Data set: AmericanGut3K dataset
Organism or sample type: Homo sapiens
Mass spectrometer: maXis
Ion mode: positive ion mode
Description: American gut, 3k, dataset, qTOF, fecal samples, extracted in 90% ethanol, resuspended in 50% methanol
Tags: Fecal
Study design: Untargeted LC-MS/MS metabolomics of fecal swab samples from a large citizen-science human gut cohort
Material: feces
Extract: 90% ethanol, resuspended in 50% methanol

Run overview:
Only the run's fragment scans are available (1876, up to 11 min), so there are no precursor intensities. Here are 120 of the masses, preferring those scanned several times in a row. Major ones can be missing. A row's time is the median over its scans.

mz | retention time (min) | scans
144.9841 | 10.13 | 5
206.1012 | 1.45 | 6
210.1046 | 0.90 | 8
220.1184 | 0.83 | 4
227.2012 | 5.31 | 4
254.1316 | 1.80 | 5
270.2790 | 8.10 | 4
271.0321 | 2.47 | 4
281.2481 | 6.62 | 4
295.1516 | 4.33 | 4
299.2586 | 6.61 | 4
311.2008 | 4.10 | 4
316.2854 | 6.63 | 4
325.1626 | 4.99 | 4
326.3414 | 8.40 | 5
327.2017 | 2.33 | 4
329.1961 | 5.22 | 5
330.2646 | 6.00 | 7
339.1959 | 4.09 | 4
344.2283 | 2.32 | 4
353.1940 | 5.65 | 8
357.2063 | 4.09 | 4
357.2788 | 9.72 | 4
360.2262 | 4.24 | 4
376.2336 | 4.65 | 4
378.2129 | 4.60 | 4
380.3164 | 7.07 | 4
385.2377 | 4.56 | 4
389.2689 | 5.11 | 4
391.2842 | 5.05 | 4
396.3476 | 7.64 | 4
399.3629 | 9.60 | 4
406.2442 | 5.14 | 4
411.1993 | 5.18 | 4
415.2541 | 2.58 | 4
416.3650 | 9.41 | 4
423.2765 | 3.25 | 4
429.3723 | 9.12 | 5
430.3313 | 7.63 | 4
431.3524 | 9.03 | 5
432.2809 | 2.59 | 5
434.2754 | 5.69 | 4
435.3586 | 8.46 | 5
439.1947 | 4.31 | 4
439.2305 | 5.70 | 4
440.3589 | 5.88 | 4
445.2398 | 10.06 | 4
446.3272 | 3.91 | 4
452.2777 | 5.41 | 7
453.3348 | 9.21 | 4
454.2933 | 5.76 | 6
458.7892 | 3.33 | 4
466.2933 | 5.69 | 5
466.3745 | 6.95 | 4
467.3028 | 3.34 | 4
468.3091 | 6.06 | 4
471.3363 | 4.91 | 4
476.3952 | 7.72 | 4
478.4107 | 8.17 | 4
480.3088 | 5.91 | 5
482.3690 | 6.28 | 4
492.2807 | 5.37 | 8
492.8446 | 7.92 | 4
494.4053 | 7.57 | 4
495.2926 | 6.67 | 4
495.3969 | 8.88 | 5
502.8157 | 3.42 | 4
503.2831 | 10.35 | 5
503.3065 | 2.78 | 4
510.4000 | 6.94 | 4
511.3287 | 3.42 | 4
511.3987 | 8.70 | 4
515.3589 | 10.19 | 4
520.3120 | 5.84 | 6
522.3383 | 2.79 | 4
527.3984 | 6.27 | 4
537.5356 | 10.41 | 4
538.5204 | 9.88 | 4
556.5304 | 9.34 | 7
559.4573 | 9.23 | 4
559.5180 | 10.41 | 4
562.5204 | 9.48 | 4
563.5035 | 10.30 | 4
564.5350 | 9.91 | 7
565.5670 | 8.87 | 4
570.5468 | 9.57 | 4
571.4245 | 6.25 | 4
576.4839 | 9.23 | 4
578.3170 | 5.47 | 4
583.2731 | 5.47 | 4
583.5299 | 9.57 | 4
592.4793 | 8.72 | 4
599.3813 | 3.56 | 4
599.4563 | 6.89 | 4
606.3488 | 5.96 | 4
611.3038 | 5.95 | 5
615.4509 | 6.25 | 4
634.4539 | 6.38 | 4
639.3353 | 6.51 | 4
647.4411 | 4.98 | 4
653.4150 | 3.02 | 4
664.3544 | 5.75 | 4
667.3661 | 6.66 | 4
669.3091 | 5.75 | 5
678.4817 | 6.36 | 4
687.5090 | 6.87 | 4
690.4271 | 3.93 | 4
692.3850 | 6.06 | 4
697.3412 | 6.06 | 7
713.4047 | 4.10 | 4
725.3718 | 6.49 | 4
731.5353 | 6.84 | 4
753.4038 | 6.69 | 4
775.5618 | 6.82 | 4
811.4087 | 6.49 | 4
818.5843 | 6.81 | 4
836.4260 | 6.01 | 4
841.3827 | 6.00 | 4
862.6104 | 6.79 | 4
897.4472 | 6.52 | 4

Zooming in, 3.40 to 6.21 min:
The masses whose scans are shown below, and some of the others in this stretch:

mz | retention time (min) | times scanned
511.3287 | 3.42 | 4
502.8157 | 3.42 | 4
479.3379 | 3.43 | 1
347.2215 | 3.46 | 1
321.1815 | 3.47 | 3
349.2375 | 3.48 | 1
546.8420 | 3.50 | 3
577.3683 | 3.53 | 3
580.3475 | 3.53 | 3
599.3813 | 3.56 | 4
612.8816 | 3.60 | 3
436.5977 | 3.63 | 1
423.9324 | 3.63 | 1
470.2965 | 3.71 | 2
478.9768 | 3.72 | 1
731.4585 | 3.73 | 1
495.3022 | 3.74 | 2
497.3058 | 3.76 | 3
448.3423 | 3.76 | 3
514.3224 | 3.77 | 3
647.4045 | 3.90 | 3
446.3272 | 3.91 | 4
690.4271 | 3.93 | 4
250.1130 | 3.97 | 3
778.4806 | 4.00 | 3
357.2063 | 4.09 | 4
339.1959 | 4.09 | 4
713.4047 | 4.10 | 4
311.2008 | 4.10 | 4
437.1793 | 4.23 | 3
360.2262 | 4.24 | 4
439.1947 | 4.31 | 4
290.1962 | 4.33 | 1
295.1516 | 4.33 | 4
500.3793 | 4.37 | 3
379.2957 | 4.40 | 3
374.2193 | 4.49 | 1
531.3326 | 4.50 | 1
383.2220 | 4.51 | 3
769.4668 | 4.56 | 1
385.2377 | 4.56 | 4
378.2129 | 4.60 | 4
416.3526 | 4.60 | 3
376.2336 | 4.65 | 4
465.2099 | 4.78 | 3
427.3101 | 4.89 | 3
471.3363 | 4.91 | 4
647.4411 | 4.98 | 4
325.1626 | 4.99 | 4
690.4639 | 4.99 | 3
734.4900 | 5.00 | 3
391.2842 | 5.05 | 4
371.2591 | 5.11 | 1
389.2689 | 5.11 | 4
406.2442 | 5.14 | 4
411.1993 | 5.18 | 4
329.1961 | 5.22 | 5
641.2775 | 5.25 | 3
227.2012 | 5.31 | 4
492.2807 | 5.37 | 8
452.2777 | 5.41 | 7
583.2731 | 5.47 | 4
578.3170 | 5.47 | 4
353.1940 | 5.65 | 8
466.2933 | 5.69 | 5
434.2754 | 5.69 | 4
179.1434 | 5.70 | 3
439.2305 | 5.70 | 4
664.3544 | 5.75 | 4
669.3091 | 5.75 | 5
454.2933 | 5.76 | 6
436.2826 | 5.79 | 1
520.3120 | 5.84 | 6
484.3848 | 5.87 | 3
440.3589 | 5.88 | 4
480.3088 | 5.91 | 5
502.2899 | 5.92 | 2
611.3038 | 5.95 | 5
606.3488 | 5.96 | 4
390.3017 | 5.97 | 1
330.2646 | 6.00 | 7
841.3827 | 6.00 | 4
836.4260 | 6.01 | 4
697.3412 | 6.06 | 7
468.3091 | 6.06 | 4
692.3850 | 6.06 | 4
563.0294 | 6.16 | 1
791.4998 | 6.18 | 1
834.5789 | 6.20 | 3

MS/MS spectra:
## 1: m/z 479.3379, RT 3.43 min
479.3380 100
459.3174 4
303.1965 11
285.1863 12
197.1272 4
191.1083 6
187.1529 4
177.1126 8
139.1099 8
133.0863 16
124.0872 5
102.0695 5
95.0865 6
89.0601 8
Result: Best ion formula, uncertain: C28H47O6+. A better scan would help confirm this.

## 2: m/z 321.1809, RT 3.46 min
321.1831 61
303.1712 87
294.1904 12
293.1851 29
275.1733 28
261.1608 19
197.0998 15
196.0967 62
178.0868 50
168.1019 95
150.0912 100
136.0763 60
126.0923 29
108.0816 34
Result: Ion C17H25N2O4+, likely [M+H]+ of C17H24N2O4; structure open.
Assigned peaks: 108.0816 = C7H10N+; 126.0923 = C7H12NO+; 136.0763 = C8H10NO+; 150.0912 = C9H12NO+; 168.1019 = C9H14NO2+; 178.0868 = C10H12NO2+; 196.0967 = C10H14NO3+; 261.1608 = C15H21N2O2+ loss of C2H4O2; 293.1851 = C16H25N2O3+ loss of CO; 303.1712 = C17H23N2O3+ loss of H2O; 321.1831 = C17H25N2O4+ precursor

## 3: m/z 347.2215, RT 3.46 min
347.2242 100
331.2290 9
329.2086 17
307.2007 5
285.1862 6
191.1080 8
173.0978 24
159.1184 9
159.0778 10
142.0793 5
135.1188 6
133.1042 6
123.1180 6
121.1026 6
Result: Composition C21H31O4+; not identified further. A better scan would help confirm this.

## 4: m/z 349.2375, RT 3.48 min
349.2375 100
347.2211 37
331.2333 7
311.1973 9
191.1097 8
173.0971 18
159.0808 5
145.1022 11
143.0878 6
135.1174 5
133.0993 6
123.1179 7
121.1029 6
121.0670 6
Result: Composition C21H33O4+; not identified further.

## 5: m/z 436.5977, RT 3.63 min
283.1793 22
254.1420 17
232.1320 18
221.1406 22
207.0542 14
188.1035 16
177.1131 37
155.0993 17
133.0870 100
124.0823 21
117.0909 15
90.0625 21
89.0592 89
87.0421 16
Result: Low-mass fragments fit 89.0592 C4H9O2+.

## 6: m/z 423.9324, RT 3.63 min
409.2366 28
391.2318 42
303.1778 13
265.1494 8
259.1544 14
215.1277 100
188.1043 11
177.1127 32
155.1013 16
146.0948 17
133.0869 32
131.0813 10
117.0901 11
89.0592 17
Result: Low-mass fragments fit 131.0813 C5H11N2O2+, 89.0592 C4H9O2+.

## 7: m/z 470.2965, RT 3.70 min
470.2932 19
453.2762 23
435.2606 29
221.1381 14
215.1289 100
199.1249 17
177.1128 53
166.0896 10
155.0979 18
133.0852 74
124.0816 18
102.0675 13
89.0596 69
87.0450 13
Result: Ion C21H44NO10+, likely [M+NH4]+ of C21H40O10; structure open.
Assigned peaks: 87.0450 = C4H7O2+; 89.0596 = C4H9O2+; 177.1128 = C8H17O4+; 215.1289 = C11H19O4+; 221.1381 = C10H21O5+; 435.2606 = C21H39O9+ loss of H2O + NH3; 470.2932 = C21H44NO10+ precursor
Chance of each structure for C21H40O10 [M+NH4]+: O=C(O)CCCCCCCC(=O)OCCOCCOCCOCCOCCOCCO (in silico) (17%); other (83%)

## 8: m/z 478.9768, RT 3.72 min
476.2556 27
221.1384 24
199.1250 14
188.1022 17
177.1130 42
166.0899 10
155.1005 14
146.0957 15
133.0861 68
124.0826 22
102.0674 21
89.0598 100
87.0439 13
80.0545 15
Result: Low-mass fragments fit 146.0957 C10H12N+, 89.0598 C4H9O2+, 87.0439 C4H7O2+.

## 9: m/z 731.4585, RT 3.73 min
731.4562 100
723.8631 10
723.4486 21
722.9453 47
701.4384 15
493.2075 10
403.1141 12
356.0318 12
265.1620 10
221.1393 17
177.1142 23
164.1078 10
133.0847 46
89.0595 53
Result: Low-mass fragments fit 164.1078 C10H14NO+, 89.0595 C4H9O2+.

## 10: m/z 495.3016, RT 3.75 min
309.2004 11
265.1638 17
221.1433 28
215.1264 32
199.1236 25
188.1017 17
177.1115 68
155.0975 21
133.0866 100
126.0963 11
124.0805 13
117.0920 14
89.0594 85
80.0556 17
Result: Low-mass fragments fit 117.0920 C6H13O2+, 89.0594 C4H9O2+.

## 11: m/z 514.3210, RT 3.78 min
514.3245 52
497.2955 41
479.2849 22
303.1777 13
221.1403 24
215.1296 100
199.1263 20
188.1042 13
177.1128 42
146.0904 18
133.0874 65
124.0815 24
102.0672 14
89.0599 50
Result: Composition C23H48NO11+; not identified further.
Assigned peaks: 89.0599 = C4H9O2+; 177.1128 = C8H17O4+; 215.1296 = C14H17NO+•; 221.1403 = C13H19NO2+•; 479.2849 = C23H43O10+ loss of H2O + NH3; 497.2955 = C23H45O11+ loss of NH3; 514.3245 = C23H48NO11+ precursor

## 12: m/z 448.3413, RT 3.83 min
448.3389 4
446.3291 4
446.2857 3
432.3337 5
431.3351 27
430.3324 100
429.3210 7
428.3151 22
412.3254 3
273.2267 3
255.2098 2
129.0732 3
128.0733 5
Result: Composition C27H46NO4+; not identified further. Class: Steroids and steroid derivatives.
Assigned peaks: 430.3324 = C27H44NO3+ loss of H2O; 448.3389 = C27H46NO4+ precursor

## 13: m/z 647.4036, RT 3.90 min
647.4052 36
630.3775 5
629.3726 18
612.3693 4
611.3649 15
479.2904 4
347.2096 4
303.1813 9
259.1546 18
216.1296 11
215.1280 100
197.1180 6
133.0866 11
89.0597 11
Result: Low-mass fragments fit 89.0597 C4H9O2+.

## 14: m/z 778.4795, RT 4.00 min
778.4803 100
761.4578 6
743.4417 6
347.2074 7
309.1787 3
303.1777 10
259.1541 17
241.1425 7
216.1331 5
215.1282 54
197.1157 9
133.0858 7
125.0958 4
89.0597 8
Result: Ion C35H72NO17+, likely [M+NH4]+ of C35H68O17; structure open.
Assigned peaks: 89.0597 = C4H9O2+; 125.0958 = C8H13O+; 215.1282 = C11H19O4+; 241.1425 = C13H21O4+; 259.1541 = C13H23O5+; 347.2074 = C17H31O7+; 743.4417 = C35H67O16+ loss of H2O + NH3; 761.4578 = C35H69O17+ loss of NH3; 778.4803 = C35H72NO17+ precursor
Chance of each structure for C35H68O17 [M+NH4]+: O=C(O)CCCCCCCC(=O)OCCOCCOCCOCCOCCOCCOCCOCCOCCOCCOCCOCCOCCO (in silico) (22%); other (78%)

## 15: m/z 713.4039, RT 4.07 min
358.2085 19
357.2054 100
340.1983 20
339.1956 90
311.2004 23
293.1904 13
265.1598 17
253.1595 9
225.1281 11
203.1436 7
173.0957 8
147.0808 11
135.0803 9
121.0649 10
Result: Composition C44H57O8+; not identified further. Class: Steroids and steroid derivatives.
Assigned peaks: 121.0649 = C8H9O+; 135.0803 = C9H11O+; 147.0808 = C10H11O+; 173.0957 = C12H13O+; 203.1436 = C14H19O+; 225.1281 = C16H17O+; 253.1595 = C18H21O+; 265.1598 = C19H21O+; 293.1904 = C21H25O+; 311.2004 = C21H27O2+; 339.1956 = C22H27O3+; 357.2054 = C22H29O4+

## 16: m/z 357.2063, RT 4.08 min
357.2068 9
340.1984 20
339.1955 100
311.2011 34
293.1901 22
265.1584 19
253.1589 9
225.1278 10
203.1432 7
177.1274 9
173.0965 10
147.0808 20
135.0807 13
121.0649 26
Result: Composition C22H29O4+; not identified further. Class: Steroids and steroid derivatives.
Assigned peaks: 121.0649 = C8H9O+; 135.0807 = C9H11O+; 147.0808 = C10H11O+; 173.0965 = C12H13O+; 177.1274 = C12H17O+; 203.1432 = C14H19O+; 225.1278 = C16H17O+; 253.1589 = C18H21O+; 265.1584 = C19H21O+ loss of C3H8O3; 293.1901 = C21H25O+ loss of CH2O2 + H2O; 311.2011 = C21H27O2+ loss of CH2O2; 339.1955 = C22H27O3+ loss of H2O; 357.2068 = C22H29O4+ precursor

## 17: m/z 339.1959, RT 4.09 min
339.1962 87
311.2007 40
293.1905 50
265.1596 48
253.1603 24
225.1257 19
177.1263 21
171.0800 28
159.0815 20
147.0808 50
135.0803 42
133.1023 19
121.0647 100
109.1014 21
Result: Composition C22H27O3+; not identified further. Class: Steroids and steroid derivatives.
Assigned peaks: 109.1014 = C8H13+; 121.0647 = C8H9O+; 135.0803 = C9H11O+; 147.0808 = C10H11O+; 159.0815 = C11H11O+; 171.0800 = C12H11O+; 253.1603 = C18H21O+ loss of C4H6O2; 265.1596 = C19H21O+ loss of C3H6O2; 293.1905 = C21H25O+ loss of CH2O2; 311.2007 = C21H27O2+ loss of CO; 339.1962 = C22H27O3+ precursor

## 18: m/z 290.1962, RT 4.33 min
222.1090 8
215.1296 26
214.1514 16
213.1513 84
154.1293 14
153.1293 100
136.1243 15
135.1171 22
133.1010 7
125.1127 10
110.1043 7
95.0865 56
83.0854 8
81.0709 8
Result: Best ion formula, uncertain: C14H28NO5+. A better scan would help confirm this. Some main peaks are unassigned, so the spectrum may be mixed.

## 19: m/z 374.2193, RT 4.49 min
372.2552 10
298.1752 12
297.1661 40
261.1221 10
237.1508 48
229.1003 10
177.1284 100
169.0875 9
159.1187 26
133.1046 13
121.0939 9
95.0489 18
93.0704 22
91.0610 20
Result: Best ion formula, uncertain: C18H32NO7+. A better scan would help confirm this.
Assigned peaks: 93.0704 = C7H9+; 95.0489 = C6H7O+; 177.1284 = C12H17O+; 237.1508 = C17H19N+•

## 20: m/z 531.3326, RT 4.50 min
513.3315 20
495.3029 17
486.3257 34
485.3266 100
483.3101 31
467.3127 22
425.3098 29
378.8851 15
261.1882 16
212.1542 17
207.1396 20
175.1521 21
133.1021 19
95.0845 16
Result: Neutral losses: CH2O2 to 485.3266.

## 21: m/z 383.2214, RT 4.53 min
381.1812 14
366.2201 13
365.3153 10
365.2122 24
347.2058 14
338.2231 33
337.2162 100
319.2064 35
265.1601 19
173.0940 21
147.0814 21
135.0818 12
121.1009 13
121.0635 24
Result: Composition C24H31O4+; not identified further. Class: Steroids and steroid derivatives.
Assigned peaks: 121.1009 = C9H13+; 147.0814 = C10H11O+; 265.1601 = C19H21O+; 319.2064 = C23H27O+ loss of CH2O2 + H2O; 337.2162 = C23H29O2+ loss of CH2O2; 338.2231 = C23H30O2+•; 365.2122 = C24H29O3+ loss of H2O; 366.2201 = C24H30O3+•
Chance of each structure: CC(C=CC(=O)O)C1CCC2C3C(O)CC4=CC(=O)C=CC4(C)C3CC(O)C12C as [M+H-H2O]+ (10%); CC(C=CC(=O)O)C1CCC2C3CCC4=CC(=O)C=CC4(C)C3CC(=O)C12C as [M+H]+ (in silico) (9%); other (81%)

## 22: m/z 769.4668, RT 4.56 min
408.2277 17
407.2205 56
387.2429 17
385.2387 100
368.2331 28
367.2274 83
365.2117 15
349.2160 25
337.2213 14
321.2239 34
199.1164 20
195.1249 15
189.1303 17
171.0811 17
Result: Composition C48H65O8+; not identified further. This ion alone may not settle the call.
Assigned peaks: 171.0811 = C12H11O+; 337.2213 = C16H33O7+; 349.2160 = C24H29O2+; 365.2117 = C24H29O3+; 367.2274 = C24H31O3+; 385.2387 = C24H33O4+; 407.2205 = C26H31O4+; 408.2277 = C26H32O4+•

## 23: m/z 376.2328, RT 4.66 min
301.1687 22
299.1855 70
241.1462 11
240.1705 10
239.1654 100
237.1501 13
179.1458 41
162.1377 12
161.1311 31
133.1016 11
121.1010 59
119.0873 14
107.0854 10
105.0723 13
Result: Ion C18H34NO7+, likely [M+NH4]+ of C18H30O7; structure open.
Assigned peaks: 107.0854 = C8H11+; 121.1010 = C9H13+; 239.1654 = C14H23O3+; 241.1462 = C16H19NO+•; 299.1855 = C16H27O5+ loss of C2H7NO2

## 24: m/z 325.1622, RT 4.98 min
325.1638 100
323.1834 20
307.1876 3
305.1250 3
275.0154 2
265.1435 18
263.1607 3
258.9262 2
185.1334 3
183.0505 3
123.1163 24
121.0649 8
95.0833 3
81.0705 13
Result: Composition C15H26NaO6+; not identified further.
Assigned peaks: 81.0705 = C6H9+; 121.0649 = C8H9O+; 123.1163 = C9H15+; 185.1334 = C14H17+; 263.1607 = C14H24NaO3+ loss of CH2O3; 265.1435 = C15H21O4+; 325.1638 = C15H26NaO6+ precursor

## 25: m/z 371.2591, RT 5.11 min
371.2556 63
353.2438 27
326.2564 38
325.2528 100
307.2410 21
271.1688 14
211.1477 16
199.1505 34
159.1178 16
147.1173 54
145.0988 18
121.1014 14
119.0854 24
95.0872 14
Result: Composition C24H35O3+; not identified further.
Assigned peaks: 119.0854 = C9H11+; 121.1014 = C9H13+; 147.1173 = C11H15+; 159.1178 = C12H15+; 211.1477 = C16H19+; 271.1688 = C18H23O2+; 307.2410 = C23H31+ loss of CH2O2 + H2O; 325.2528 = C23H33O+ loss of CH2O2; 371.2556 = C24H35O3+ precursor

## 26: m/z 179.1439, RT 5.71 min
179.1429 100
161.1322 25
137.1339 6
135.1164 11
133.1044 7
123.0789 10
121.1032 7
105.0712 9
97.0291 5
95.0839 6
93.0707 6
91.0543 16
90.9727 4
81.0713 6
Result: Composition C12H19O+; not identified further. A better scan would help confirm this.

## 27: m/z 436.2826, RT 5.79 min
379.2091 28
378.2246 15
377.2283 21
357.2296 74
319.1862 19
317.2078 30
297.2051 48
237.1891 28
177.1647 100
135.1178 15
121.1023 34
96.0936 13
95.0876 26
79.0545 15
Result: Low-mass fragments fit 135.1178 C10H15+, 79.0545 C6H7+.

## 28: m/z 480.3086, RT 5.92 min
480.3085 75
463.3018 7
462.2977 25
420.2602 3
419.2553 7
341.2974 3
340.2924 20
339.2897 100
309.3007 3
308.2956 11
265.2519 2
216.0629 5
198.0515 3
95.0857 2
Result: Level 3: LPE 18:1 | C23H46NO7P | [M+H]+.
Assigned peaks: 216.0629 = C5H15NO6P+; 308.2956 = C20H38NO+; 339.2897 = C21H39O3+; 419.2553 = C21H40O6P+ loss of C2H7NO; 462.2977 = C23H45NO6P+ loss of H2O; 480.3085 = C23H47NO7P+ precursor

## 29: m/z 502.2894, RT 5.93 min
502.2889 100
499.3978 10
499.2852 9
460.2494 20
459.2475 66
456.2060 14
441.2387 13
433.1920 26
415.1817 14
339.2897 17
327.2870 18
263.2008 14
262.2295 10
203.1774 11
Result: Appears at about the same time as scan 28, and the two masses fit one molecule, C23H46NO7P, as [M+H]+ there and [M+Na]+ here. Probably LPE 18:1, C23H46NO7P, as [M+Na]+.

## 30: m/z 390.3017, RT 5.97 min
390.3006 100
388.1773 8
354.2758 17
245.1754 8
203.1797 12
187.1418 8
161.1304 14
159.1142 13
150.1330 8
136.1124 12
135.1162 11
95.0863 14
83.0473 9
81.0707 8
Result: Best ion formula, uncertain: C24H40NO3+.

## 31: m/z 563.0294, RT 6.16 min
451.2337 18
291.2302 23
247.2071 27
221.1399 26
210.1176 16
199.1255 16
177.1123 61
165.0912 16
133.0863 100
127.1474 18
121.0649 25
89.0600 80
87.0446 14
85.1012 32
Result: Low-mass fragments fit 127.1474 C9H19+, 89.0600 C4H9O2+, 87.0446 C4H7O2+, 85.1012 C6H13+.

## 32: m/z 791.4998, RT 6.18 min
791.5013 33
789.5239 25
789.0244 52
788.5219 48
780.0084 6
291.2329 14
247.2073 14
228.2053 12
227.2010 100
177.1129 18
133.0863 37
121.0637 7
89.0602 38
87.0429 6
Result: Low-mass fragments fit 89.0602 C4H9O2+.

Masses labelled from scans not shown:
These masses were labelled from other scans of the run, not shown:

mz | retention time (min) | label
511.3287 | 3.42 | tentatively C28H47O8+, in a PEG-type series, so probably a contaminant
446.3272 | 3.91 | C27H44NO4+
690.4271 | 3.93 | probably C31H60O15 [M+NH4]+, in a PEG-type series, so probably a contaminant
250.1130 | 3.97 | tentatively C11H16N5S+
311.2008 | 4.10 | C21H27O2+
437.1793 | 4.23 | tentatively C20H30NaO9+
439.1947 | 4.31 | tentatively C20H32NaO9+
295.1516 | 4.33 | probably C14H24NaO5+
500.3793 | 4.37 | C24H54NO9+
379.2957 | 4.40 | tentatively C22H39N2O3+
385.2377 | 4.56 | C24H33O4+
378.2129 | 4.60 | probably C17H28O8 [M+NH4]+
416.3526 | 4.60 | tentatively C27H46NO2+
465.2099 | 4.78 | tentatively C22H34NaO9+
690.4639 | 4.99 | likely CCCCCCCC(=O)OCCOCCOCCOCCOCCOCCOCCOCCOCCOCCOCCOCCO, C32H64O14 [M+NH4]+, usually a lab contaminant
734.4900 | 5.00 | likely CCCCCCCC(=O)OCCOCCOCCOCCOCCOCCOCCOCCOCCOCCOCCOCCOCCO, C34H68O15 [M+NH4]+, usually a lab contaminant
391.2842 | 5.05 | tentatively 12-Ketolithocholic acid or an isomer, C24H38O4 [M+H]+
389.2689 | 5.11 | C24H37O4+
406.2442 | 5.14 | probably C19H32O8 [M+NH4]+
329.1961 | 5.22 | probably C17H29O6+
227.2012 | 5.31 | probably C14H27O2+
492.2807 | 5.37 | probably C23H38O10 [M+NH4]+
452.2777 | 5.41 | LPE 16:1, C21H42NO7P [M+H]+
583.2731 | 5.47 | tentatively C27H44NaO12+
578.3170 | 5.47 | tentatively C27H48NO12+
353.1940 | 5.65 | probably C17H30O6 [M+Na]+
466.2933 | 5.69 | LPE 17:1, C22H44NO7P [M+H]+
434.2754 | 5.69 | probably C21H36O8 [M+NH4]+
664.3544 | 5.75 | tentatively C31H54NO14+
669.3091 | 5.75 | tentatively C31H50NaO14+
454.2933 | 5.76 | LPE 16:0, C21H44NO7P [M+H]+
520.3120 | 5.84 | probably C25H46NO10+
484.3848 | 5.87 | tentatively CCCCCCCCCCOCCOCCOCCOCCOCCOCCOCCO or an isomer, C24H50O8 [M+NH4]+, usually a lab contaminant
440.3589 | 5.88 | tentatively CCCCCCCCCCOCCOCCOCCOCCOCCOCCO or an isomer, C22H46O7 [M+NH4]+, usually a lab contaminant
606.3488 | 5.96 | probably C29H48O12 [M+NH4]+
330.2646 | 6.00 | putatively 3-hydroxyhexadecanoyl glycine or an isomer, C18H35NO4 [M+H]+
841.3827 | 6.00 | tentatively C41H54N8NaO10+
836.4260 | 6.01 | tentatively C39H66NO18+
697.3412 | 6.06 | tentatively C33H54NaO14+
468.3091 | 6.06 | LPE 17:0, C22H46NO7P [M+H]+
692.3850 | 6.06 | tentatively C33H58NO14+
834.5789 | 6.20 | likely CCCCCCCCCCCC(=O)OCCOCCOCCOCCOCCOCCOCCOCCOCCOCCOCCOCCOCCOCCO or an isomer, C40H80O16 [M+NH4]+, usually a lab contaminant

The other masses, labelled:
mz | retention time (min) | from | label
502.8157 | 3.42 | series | probably a PEG-type polymer or detergent, in a series with steps of C2H4O
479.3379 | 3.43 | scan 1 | tentatively C28H47O6+
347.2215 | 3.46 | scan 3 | probably C21H31O4+
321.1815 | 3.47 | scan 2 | probably C17H24N2O4 [M+H]+
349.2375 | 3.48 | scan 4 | probably C21H33O4+
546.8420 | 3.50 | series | probably a PEG-type polymer or detergent, in a series with steps of C2H4O
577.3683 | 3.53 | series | probably a PEG-type polymer or detergent, in a series with steps of C2H4O
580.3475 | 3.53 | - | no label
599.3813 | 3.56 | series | probably a PEG-type polymer or detergent, in a series with steps of C2H4O
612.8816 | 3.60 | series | probably a PEG-type polymer or detergent, in a series with steps of C2H4O
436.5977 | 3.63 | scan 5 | no label
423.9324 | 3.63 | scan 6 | no label
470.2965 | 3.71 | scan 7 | probably C21H40O10 [M+NH4]+
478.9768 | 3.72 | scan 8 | no label
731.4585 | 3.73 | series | probably a PEG-type polymer or detergent, in a series with steps of C2H4O
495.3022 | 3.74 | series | probably a PEG-type polymer or detergent, in a series with steps of C2H4O
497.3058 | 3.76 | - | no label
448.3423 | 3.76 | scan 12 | C27H46NO4+
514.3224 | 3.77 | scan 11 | C23H48NO11+
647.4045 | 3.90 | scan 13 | no label
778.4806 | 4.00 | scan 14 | probably C35H68O17 [M+NH4]+, in a PEG-type series, so probably a contaminant
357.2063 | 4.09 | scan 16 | C22H29O4+
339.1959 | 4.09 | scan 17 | C22H27O3+
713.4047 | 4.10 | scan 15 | C44H57O8+
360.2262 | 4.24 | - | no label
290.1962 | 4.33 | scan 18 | tentatively C14H28NO5+ (the spectrum may be mixed)
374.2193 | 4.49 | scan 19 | tentatively C18H32NO7+
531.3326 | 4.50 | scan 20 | no label
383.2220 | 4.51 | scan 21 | C24H31O4+
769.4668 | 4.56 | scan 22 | probably C48H65O8+
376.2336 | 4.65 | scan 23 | probably C18H30O7 [M+NH4]+
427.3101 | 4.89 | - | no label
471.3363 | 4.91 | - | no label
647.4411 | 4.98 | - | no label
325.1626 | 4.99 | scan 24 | C15H26NaO6+
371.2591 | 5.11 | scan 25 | C24H35O3+
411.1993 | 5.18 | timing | probably [M+Na]+ of the molecule that gives 406.2442 (C19H32O8)
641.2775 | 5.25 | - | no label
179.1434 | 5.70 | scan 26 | probably C12H19O+
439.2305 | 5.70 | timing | probably [M+Na]+ of the molecule that gives 434.2754 (C21H36O8)
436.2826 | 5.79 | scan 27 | no label
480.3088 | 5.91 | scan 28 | LPE 18:1, C23H46NO7P [M+H]+
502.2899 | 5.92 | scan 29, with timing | probably [M+Na]+ of the molecule that gives 480.3088 (LPE 18:1)
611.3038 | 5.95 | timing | probably [M+Na]+ of the molecule that gives 606.3488 (C29H48O12)
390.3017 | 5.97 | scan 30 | tentatively C24H40NO3+
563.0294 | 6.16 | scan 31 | no label
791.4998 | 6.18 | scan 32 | no label

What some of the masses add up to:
- At 5.14 min, 2 masses probably come from one molecule, C19H32O8: 406.2442 [M+NH4]+ and 411.1993 [M+Na]+.
- At 5.69 min, 2 masses probably come from one molecule, C21H36O8: 434.2754 [M+NH4]+ and 439.2305 [M+Na]+.
- At 5.91 min, 2 masses probably come from one molecule, LPE 18:1 (C23H46NO7P): 480.3088 [M+H]+ and 502.2899 [M+Na]+.
- At 5.96 min, 2 masses probably come from one molecule, C29H48O12: 606.3488 [M+NH4]+ and 611.3038 [M+Na]+.